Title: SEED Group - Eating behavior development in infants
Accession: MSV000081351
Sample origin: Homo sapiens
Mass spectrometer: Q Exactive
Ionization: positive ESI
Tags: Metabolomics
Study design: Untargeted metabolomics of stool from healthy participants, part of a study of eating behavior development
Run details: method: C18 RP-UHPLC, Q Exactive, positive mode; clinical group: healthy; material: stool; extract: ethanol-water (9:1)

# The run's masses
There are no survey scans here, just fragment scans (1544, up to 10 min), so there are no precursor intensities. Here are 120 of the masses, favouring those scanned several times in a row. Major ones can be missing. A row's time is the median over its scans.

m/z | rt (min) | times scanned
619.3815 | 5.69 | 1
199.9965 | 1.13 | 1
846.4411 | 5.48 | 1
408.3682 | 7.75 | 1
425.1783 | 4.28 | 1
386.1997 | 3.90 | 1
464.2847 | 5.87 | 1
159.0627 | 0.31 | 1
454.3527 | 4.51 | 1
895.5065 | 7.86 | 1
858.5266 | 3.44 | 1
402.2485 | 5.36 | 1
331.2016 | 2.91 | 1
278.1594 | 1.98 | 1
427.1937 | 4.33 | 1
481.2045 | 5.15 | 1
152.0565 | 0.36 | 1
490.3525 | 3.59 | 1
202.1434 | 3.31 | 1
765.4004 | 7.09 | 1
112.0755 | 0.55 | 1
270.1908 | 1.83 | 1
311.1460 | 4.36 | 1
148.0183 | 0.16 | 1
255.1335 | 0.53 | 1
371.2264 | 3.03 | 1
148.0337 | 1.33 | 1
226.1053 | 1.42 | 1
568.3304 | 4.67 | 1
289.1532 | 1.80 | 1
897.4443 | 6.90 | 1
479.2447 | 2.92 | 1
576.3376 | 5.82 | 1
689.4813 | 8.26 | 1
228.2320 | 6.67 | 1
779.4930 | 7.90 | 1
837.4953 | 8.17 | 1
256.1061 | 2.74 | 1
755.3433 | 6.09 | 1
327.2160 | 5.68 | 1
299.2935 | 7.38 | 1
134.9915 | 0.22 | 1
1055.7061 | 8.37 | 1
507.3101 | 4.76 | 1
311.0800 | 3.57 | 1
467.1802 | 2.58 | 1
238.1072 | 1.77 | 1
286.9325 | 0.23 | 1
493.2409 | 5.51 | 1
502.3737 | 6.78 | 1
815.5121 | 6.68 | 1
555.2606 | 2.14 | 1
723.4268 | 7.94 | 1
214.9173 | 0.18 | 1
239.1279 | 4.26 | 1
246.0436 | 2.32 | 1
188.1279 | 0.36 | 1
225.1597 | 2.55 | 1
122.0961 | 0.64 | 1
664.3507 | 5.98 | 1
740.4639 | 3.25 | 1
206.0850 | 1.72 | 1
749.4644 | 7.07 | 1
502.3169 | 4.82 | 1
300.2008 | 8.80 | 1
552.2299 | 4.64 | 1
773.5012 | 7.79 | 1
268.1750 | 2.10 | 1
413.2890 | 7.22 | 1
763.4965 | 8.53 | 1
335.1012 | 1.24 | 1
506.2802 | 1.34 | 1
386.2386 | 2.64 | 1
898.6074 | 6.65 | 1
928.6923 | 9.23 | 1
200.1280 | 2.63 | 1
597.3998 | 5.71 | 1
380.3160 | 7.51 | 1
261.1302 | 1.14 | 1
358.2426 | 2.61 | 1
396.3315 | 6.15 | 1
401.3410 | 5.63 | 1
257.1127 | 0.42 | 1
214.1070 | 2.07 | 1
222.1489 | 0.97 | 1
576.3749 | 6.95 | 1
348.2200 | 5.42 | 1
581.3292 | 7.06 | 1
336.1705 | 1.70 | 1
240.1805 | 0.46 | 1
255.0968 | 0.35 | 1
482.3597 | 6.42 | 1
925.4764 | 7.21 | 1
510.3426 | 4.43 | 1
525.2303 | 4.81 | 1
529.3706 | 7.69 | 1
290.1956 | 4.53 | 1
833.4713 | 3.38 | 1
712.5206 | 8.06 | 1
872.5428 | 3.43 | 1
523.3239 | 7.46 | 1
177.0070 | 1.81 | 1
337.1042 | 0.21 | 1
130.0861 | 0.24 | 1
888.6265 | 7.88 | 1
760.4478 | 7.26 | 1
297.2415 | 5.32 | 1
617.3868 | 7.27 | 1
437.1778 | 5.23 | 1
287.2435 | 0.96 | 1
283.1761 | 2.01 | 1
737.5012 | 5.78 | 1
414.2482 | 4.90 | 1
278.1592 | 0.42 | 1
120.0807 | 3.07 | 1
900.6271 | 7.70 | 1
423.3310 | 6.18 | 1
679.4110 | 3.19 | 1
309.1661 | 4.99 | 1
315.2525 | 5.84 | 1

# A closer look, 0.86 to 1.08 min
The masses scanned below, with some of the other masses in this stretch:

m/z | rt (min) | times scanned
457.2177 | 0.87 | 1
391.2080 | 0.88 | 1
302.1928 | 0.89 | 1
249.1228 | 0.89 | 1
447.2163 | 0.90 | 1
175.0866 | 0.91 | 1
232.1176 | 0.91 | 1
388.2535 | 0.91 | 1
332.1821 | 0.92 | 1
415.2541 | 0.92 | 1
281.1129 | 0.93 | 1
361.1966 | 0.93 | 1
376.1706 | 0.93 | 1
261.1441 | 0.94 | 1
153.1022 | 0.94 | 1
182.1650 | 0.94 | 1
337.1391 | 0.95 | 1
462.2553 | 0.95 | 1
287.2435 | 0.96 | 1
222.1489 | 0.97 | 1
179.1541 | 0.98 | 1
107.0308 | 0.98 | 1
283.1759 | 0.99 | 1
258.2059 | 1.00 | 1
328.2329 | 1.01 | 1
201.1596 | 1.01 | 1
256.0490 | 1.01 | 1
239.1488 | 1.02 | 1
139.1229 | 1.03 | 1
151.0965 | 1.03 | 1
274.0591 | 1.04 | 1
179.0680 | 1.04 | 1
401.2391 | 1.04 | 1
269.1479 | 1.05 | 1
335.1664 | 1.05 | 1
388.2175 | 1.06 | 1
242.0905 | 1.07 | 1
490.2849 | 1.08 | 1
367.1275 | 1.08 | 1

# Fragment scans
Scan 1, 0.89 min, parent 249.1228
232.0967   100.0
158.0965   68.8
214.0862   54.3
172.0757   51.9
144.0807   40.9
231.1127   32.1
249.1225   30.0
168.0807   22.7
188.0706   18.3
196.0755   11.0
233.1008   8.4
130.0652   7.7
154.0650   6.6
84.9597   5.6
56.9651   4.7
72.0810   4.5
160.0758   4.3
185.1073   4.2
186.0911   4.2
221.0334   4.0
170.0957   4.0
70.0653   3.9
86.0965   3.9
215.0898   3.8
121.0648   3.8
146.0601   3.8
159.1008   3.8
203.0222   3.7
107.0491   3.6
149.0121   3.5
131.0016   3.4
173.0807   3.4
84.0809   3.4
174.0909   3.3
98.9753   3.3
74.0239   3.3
Ion C13H17N2O3+, likely [M+H]+ of C13H16N2O3; structure open. (p = 0.80).
Peak assignments:
- 72.0810 C4H10N+
- 130.0652 C9H8N+
- 144.0807 C10H10N+
- 154.0650 C11H8N+
- 158.0965 C11H12N+
- 160.0758 C10H10NO+
- 168.0807 C12H10N+
- 172.0757 C11H10NO+
- 185.1073 C12H13N2+
- 186.0911 C12H12NO+
- 188.0706 C11H10NO2+
- 196.0755 C13H10NO+
- 214.0862 C13H12NO2+
- 231.1127 C13H15N2O2+
- 232.0967 C13H14NO3+
- 249.1225 precursor
Possible structures for C13H16N2O3 [M+H]+ (probability):
- 0.19 2-amino-3-[2-(2-hydroxyethyl)-1H-indol-3-yl]propanoic acid, NC(Cc1c(CCO)[nH]c2ccccc12)C(=O)O
- 0.03 NC(CC12OCCC1Nc1ccccc12)C(=O)O
- 0.03 NC(CC12CCOC1Nc1ccccc12)C(=O)O
- 0.75 none of these

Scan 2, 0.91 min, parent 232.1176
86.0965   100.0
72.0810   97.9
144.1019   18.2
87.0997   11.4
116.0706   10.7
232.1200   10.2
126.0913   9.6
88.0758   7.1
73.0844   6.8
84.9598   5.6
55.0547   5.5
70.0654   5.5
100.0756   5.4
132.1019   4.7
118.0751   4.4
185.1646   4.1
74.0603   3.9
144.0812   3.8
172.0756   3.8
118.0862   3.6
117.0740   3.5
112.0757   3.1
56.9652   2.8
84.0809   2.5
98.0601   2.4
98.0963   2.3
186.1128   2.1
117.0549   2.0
Ion C10H18NO5+, likely [M+H]+ of C10H17NO5; structure open. (p = 0.95).
Peak assignments:
- 55.0547 C4H7+
- 70.0654 C4H8N+
- 72.0810 C4H10N+
- 86.0965 C5H12N+
- 88.0758 C4H10NO+
- 100.0756 C5H10NO+
- 116.0706 C5H10NO2+
- 126.0913 C7H12NO+
- 132.1019 C6H14NO2+
- 144.1019 C7H14NO2+
- 232.1200 precursor

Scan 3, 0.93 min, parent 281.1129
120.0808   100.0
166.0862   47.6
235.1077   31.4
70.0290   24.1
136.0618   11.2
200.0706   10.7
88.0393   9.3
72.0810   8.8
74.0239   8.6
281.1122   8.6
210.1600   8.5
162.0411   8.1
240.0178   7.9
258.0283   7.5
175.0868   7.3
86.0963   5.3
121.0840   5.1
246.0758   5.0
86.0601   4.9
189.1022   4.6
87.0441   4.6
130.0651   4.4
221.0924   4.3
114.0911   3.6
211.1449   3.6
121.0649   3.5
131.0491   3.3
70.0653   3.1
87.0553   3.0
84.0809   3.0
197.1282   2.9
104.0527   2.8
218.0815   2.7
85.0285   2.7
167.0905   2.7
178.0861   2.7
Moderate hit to Asp-Phe, NC(CC(=O)O)C(=O)NC(Cc1ccccc1)C(=O)O; C13H16N2O5 as [M+H]+. The formula is firmer than the structure.
Peak assignments:
- 70.0290 C3H4NO+
- 88.0393 C3H6NO2+
- 120.0808 C8H10N+
- 130.0651 C9H8N+
- 131.0491 C9H7O+
- 166.0862 C9H12NO2+
- 175.0868 C10H11N2O+
- 189.1022 C11H13N2O+
- 200.0706 C12H10NO2+
- 218.0815 C12H12NO3+
- 221.0924 C11H13N2O3+
- 235.1077 C12H15N2O3+
- 246.0758 C13H12NO4+
- 281.1122 precursor

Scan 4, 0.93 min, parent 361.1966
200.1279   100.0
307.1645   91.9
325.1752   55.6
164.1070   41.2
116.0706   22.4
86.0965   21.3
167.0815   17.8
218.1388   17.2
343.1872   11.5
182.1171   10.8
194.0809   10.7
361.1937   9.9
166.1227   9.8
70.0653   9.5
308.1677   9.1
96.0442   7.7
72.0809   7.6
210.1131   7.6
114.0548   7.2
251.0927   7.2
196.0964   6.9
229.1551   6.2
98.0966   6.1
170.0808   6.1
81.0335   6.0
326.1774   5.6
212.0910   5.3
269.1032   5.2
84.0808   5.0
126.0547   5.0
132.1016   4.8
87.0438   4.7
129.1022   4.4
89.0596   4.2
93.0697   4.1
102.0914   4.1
Ion C16H29N2O7+, likely [M+H]+ of C16H28N2O7; structure open. (p = 0.77).
Peak assignments:
- 70.0653 C4H8N+
- 72.0809 C4H10N+
- 81.0335 C5H5O+
- 84.0808 C5H10N+
- 86.0965 C5H12N+
- 87.0438 C4H7O2+
- 89.0596 C4H9O2+
- 93.0697 C7H9+
- 96.0442 C5H6NO+
- 98.0966 C6H12N+
- 102.0914 C5H12NO+
- 114.0548 C5H8NO2+
- 116.0706 C5H10NO2+
- 126.0547 C6H8NO2+
- 129.1022 C6H13N2O+
- 132.1016 C6H14NO2+
- 164.1070 C10H14NO+
- 166.1227 C10H16NO+
- 167.0815 C8H11N2O2+
- 170.0808 C8H12NO3+
- 182.1171 C10H16NO2+
- 194.0809 C10H12NO3+
- 196.0964 C10H14NO3+
- 200.1279 C10H18NO3+
- 210.1131 C11H16NO3+
- 212.0910 C10H14NO4+
- 218.1388 C10H20NO4+
- 229.1551 C11H21N2O3+
- 251.0927 C13H15O5+
- 269.1032 C13H17O6+
- 307.1645 C16H23N2O4+
- 325.1752 C16H25N2O5+
- 343.1872 C16H27N2O6+
- 361.1937 precursor

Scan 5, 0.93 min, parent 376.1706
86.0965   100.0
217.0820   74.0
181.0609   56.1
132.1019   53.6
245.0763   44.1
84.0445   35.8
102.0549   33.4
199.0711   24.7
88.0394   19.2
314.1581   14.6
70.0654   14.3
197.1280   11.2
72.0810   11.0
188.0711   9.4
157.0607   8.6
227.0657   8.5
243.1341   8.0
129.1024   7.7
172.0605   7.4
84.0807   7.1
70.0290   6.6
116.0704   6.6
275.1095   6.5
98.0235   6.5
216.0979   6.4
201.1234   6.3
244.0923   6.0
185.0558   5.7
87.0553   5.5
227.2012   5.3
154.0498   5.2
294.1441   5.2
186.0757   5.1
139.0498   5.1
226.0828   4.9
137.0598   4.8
Ion C15H26N3O8+, likely [M+H]+ of C15H25N3O8; structure open. (p = 0.98). Likely class: Polypeptides.
Peak assignments:
- 70.0290 C3H4NO+
- 70.0654 C4H8N+
- 72.0810 C4H10N+
- 84.0445 C4H6NO+
- 84.0807 C5H10N+
- 86.0965 C5H12N+
- 87.0553 C3H7N2O+
- 88.0394 C3H6NO2+
- 98.0235 C4H4NO2+
- 102.0549 C4H8NO2+
- 116.0704 C5H10NO2+
- 129.1024 C6H13N2O+
- 132.1019 C6H14NO2+
- 137.0598 C8H9O2+
- 139.0498 C6H7N2O2+
- 154.0498 C7H8NO3+
- 157.0607 C6H9N2O3+
- 172.0605 C7H10NO4+
- 181.0609 C8H9N2O3+
- 185.0558 C7H9N2O4+
- 186.0757 C8H12NO4+
- 188.0711 C11H10NO2+
- 197.1280 C10H17N2O2+
- 199.0711 C8H11N2O4+
- 201.1234 C9H17N2O3+
- 216.0979 C8H14N3O4+
- 217.0820 C8H13N2O5+
- 226.0828 C9H12N3O4+
- 227.0657 C9H11N2O5+
- 243.1341 C11H19N2O4+
- 244.0923 C9H14N3O5+
- 245.0763 C9H13N2O6+
- 294.1441 C14H20N3O4+
Possible structures for C15H25N3O8 [M+H]+ (probability):
- 0.10 Asp-Glu-Leu, CC(C)CC(NC(=O)C(CCC(=O)O)NC(=O)C(N)CC(=O)O)C(=O)O
- 0.07 Asp-Glu-Ile, CCC(C)C(NC(=O)C(CCC(=O)O)NC(=O)C(N)CC(=O)O)C(=O)O
- 0.04 Glu-Asp-Ile, CCC(C)C(NC(=O)C(CC(=O)O)NC(=O)C(N)CCC(=O)O)C(=O)O
- 0.79 none of these

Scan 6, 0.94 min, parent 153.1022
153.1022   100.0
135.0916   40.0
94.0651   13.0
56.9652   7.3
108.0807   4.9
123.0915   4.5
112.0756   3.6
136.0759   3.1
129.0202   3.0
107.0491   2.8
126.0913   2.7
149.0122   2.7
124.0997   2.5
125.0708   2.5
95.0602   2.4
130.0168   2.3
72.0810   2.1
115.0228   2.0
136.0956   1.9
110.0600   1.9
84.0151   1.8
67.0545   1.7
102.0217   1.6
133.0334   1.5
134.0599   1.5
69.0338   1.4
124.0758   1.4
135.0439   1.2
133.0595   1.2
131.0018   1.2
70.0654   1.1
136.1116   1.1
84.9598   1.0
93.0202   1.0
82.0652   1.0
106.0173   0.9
Ion C8H13N2O+, likely [M+H]+ of C8H12N2O; structure open. (p = 0.80).
Peak assignments:
- 67.0545 C5H7+
- 72.0810 C4H10N+
- 94.0651 C6H8N+
- 95.0602 C5H7N2+
- 107.0491 C7H7O+
- 108.0807 C7H10N+
- 110.0600 C6H8NO+
- 112.0756 C6H10NO+
- 123.0915 C7H11N2+
- 125.0708 C6H9N2O+
- 126.0913 C7H12NO+
- 135.0916 C8H11N2+
- 136.0759 C8H10NO+
- 153.1022 precursor

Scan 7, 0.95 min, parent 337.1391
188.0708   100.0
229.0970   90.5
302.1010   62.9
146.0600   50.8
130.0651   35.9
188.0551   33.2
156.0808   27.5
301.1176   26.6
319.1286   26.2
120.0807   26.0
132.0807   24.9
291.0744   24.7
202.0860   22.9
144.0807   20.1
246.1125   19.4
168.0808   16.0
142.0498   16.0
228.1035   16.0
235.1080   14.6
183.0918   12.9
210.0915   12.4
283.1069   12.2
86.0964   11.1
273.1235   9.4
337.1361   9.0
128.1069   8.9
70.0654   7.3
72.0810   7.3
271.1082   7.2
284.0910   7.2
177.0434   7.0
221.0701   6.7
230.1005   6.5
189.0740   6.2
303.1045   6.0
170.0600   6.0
Ion C16H21N2O6+, likely [M+H]+ of C16H20N2O6; structure open. (p = 0.98).
Peak assignments:
- 70.0654 C4H8N+
- 72.0810 C4H10N+
- 86.0964 C5H12N+
- 120.0807 C8H10N+
- 128.1069 C7H14NO+
- 130.0651 C9H8N+
- 132.0807 C9H10N+
- 142.0498 C6H8NO3+
- 144.0807 C10H10N+
- 146.0600 C9H8NO+
- 156.0808 C11H10N+
- 168.0808 C12H10N+
- 170.0600 C11H8NO+
- 183.0918 C12H11N2+
- 188.0551 C7H10NO5+
- 188.0708 C11H10NO2+
- 202.0860 C12H12NO2+
- 210.0915 C14H12NO+
- 221.0701 C14H9N2O+
- 229.0970 C13H13N2O2+
- 235.1080 C12H15N2O3+
- 246.1125 C14H16NO3+
- 271.1082 C15H15N2O3+
- 273.1235 C15H17N2O3+
- 283.1069 C16H15N2O3+
- 284.0910 C16H14NO4+
- 291.0744 C14H13NO6+•
- 301.1176 C16H17N2O4+
- 302.1010 C16H16NO5+
- 319.1286 C16H19N2O5+
- 337.1361 precursor
Possible structures for C16H20N2O6 [M+H]+ (probability):
- 0.08 NC(Cc1cn(C2OCC(O)C(O)C2O)c2ccccc12)C(=O)O
- 0.08 NC(Cc1c(C2OCC(O)C(O)C2O)[nH]c2ccccc12)C(=O)O
- 0.05 NC(Cc1cn(C2OC(CO)C(O)C2O)c2ccccc12)C(=O)O (in silico)
- 0.05 O=C(O)C1Cc2c([nH]c3ccccc23)C(C(O)C(O)C(O)CO)N1
- 0.74 none of these

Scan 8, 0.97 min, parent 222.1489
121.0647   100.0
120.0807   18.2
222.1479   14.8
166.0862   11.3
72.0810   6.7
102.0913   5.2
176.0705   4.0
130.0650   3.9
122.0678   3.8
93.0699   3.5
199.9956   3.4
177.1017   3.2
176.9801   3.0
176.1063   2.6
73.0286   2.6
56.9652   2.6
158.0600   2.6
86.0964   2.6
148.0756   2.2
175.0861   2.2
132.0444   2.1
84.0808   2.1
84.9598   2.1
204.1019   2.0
The ion is C13H20NO2+. (p = 0.99).
Peak assignments:
- 72.0810 C4H10N+
- 102.0913 C5H12NO+
- 120.0807 C8H10N+
- 121.0647 C8H9O+
- 166.0862 C9H12NO2+
- 222.1479 precursor

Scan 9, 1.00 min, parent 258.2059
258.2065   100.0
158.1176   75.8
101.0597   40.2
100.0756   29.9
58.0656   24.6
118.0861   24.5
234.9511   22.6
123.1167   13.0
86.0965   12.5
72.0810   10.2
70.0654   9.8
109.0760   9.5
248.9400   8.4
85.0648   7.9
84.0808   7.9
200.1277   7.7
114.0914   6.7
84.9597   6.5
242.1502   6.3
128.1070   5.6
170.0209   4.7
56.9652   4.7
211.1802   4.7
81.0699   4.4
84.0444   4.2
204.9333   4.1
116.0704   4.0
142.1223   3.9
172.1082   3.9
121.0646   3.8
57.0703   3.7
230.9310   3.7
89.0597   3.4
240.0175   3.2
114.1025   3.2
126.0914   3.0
Ion C14H28NO3+, likely [M+H]+ of C14H27NO3; structure open. (p = 0.91).
Peak assignments:
- 57.0703 C4H9+
- 58.0656 C3H8N+
- 70.0654 C4H8N+
- 72.0810 C4H10N+
- 81.0699 C6H9+
- 84.0444 C4H6NO+
- 84.0808 C5H10N+
- 85.0648 C5H9O+
- 86.0965 C5H12N+
- 100.0756 C5H10NO+
- 101.0597 C5H9O2+
- 114.0914 C6H12NO+
- 116.0704 C5H10NO2+
- 118.0861 C5H12NO2+
- 121.0646 C8H9O+
- 123.1167 C9H15+
- 128.1070 C7H14NO+
- 142.1223 C8H16NO+
- 158.1176 C8H16NO2+
- 200.1277 C10H18NO3+
- 258.2065 precursor

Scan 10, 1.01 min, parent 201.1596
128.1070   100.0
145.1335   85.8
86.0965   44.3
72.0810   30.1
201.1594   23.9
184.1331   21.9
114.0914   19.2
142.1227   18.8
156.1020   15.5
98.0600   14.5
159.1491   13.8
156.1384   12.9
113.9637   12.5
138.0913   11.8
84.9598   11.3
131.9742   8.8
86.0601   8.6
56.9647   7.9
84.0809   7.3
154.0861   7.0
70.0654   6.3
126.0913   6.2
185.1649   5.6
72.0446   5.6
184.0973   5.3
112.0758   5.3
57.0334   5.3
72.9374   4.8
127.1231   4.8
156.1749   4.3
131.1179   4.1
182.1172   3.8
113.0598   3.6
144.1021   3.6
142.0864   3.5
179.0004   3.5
The ion is C10H21N2O2+. (p = 1.00).
Peak assignments:
- 57.0334 C3H5O+
- 70.0654 C4H8N+
- 72.0446 C3H6NO+
- 72.0810 C4H10N+
- 84.0809 C5H10N+
- 86.0601 C4H8NO+
- 86.0965 C5H12N+
- 98.0600 C5H8NO+
- 112.0758 C6H10NO+
- 114.0914 C6H12NO+
- 126.0913 C7H12NO+
- 127.1231 C7H15N2+
- 128.1070 C7H14NO+
- 131.1179 C6H15N2O+
- 138.0913 C8H12NO+
- 142.1227 C8H16NO+
- 145.1335 C7H17N2O+
- 156.1020 C8H14NO2+
- 156.1384 C9H18NO+
- 159.1491 C8H19N2O+
- 184.1331 C10H18NO2+
- 201.1594 precursor

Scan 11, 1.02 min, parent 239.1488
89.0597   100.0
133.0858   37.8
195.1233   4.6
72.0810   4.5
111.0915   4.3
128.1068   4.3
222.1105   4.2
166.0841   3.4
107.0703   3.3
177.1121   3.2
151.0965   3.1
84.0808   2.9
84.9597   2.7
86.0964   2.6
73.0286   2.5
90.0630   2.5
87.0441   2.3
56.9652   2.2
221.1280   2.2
[M+H]+ of C10H22O6; probably pentaethylene glycol, OCCOCCOCCOCCOCCO or a near isomer. (p = 0.79). Likely class: Organooxygen compounds.
Peak assignments:
- 89.0597 C4H9O2+
- 195.1233 C8H19O5+
Possible structures for C10H22O6 [M+H]+ (probability):
- 0.44 pentaethylene glycol, OCCOCCOCCOCCOCCO
- 0.56 none of these

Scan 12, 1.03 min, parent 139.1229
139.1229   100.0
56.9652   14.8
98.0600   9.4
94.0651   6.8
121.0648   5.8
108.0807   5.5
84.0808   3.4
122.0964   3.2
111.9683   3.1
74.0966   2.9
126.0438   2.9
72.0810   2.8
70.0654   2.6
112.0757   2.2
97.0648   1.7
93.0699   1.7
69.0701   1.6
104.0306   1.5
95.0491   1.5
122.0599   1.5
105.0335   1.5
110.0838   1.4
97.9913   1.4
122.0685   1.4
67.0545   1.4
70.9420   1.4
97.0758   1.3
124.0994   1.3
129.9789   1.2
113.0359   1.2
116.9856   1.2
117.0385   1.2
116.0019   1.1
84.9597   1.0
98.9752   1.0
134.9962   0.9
Tentative composition C8H15N2+.

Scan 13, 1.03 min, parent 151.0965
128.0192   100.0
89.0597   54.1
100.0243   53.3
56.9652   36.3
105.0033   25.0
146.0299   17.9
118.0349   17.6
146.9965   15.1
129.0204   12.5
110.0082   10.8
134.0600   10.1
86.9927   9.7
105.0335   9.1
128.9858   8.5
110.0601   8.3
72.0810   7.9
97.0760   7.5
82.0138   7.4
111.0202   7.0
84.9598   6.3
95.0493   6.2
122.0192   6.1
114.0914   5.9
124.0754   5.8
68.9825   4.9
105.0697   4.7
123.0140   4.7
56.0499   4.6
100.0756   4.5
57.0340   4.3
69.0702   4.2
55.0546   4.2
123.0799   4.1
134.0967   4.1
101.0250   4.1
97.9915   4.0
Ion C6H15O4+, likely [M+H]+ of C6H14O4; structure open.

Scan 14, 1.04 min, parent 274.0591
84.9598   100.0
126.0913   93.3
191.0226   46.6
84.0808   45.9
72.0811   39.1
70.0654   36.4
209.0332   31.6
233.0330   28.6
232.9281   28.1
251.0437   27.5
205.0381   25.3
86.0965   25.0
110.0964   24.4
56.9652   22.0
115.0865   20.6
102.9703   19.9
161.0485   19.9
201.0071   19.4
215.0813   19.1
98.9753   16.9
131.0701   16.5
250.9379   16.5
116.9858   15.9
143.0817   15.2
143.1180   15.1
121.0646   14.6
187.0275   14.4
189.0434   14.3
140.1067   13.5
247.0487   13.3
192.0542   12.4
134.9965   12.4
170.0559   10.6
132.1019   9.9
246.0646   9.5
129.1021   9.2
Neutral losses: HCN to 247.0487. Small ions: 170.0559 C6H8N3O3+, 143.0817 C6H11N2O2+, 132.1019 C6H14NO2+, 126.0913 C7H12NO+, 115.0865 C5H11N2O+, 110.0964 C7H12N+, 86.0965 C5H12N+, 84.0808 C5H10N+, 72.0811 C4H10N+, 70.0654 C4H8N+. Possible markers: 86.0965 (leucine or isoleucine immonium), 84.0808 (lysine or pipecolate immonium), 70.0654 (proline immonium). No confident formula. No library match.

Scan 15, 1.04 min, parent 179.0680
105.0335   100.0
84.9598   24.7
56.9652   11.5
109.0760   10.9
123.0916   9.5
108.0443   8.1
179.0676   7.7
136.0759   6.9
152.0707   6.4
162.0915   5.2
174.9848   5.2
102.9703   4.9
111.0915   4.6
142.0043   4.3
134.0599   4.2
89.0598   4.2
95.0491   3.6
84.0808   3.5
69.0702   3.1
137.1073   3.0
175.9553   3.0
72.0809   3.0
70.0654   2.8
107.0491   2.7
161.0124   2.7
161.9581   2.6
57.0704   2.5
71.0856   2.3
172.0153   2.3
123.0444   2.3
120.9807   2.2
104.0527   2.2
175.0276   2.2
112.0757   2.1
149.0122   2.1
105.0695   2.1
Tentative composition C8H12NaO3+. This ion alone may not settle the call. (p = 0.78).
Peak assignments:
- 89.0598 C4H9O2+
- 105.0335 C7H5O+
- 179.0676 precursor

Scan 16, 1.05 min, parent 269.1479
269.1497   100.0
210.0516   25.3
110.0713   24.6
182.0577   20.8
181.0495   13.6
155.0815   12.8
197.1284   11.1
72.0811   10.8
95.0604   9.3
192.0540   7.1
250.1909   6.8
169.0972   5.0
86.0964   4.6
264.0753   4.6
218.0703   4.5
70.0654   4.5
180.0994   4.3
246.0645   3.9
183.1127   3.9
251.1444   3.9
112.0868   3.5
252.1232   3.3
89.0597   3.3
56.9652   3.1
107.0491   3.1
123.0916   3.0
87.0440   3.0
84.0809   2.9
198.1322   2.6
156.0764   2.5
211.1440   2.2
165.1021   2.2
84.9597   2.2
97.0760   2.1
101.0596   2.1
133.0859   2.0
Tentative composition C13H21N2O4+. This scan alone may not settle the call. (p = 0.70).
Peak assignments:
- 70.0654 C4H8N+
- 72.0811 C4H10N+
- 84.0809 C5H10N+
- 86.0964 C5H12N+
- 87.0440 C4H7O2+
- 89.0597 C4H9O2+
- 95.0604 C5H7N2+
- 97.0760 C5H9N2+
- 101.0596 C5H9O2+
- 107.0491 C7H7O+
- 123.0916 C7H11N2+
- 155.0815 C7H11N2O2+
- 165.1021 C9H13N2O+
- 169.0972 C8H13N2O2+
- 181.0495 C9H9O4+
- 182.0577 C9H10O4+•
- 183.1127 C9H15N2O2+
- 197.1284 C10H17N2O2+
- 211.1440 C11H19N2O2+
- 252.1232 C13H18NO4+
- 269.1497 precursor

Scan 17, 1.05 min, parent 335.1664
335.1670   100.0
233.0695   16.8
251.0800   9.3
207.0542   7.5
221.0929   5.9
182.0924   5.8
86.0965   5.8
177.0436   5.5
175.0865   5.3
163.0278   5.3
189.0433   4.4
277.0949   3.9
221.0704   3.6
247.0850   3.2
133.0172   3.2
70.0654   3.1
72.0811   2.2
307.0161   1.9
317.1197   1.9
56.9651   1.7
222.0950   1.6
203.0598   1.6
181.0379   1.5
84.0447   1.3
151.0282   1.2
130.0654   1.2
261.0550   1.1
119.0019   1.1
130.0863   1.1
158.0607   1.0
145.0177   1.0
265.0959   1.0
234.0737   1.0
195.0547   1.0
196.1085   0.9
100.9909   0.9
Likely calcium adduct ion: CaC13H31N2O3S+. (p = 0.54)

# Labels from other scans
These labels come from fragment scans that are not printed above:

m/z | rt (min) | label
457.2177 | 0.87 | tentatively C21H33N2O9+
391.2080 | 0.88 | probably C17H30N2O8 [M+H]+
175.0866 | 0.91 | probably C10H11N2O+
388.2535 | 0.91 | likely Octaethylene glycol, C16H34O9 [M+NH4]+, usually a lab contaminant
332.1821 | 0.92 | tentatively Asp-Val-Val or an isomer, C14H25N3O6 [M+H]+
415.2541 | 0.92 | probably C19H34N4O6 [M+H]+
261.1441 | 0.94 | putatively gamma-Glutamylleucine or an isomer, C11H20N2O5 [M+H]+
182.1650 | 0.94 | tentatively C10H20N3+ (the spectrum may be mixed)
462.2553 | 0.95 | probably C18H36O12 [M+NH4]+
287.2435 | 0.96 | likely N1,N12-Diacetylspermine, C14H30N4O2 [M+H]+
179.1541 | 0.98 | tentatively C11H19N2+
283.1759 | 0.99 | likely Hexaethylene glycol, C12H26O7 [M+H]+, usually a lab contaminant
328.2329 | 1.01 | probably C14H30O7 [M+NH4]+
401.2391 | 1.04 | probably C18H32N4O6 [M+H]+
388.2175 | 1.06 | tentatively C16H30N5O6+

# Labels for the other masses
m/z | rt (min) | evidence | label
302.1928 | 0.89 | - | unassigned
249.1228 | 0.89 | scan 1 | probably C13H16N2O3 [M+H]+
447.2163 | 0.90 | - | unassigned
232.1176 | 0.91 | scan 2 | probably C10H17NO5 [M+H]+
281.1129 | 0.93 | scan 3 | tentatively Asp-Phe or an isomer, C13H16N2O5 [M+H]+
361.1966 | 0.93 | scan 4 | probably C16H28N2O7 [M+H]+
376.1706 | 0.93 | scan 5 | probably C15H25N3O8 [M+H]+
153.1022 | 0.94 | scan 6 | probably C8H12N2O [M+H]+
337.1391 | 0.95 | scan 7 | probably C16H20N2O6 [M+H]+
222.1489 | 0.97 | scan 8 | C13H20NO2+
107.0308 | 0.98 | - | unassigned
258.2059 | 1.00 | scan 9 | probably C14H27NO3 [M+H]+
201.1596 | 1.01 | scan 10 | C10H21N2O2+
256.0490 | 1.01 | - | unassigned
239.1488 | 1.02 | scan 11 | likely pentaethylene glycol or an isomer, C10H22O6 [M+H]+, usually a lab contaminant
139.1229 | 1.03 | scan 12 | tentatively C8H15N2+
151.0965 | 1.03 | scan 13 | probably C6H14O4 [M+H]+
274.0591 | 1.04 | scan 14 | unassigned
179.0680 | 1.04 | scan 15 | tentatively C8H12NaO3+
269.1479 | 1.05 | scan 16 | tentatively C13H21N2O4+
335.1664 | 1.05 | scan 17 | probably a calcium adduct ion
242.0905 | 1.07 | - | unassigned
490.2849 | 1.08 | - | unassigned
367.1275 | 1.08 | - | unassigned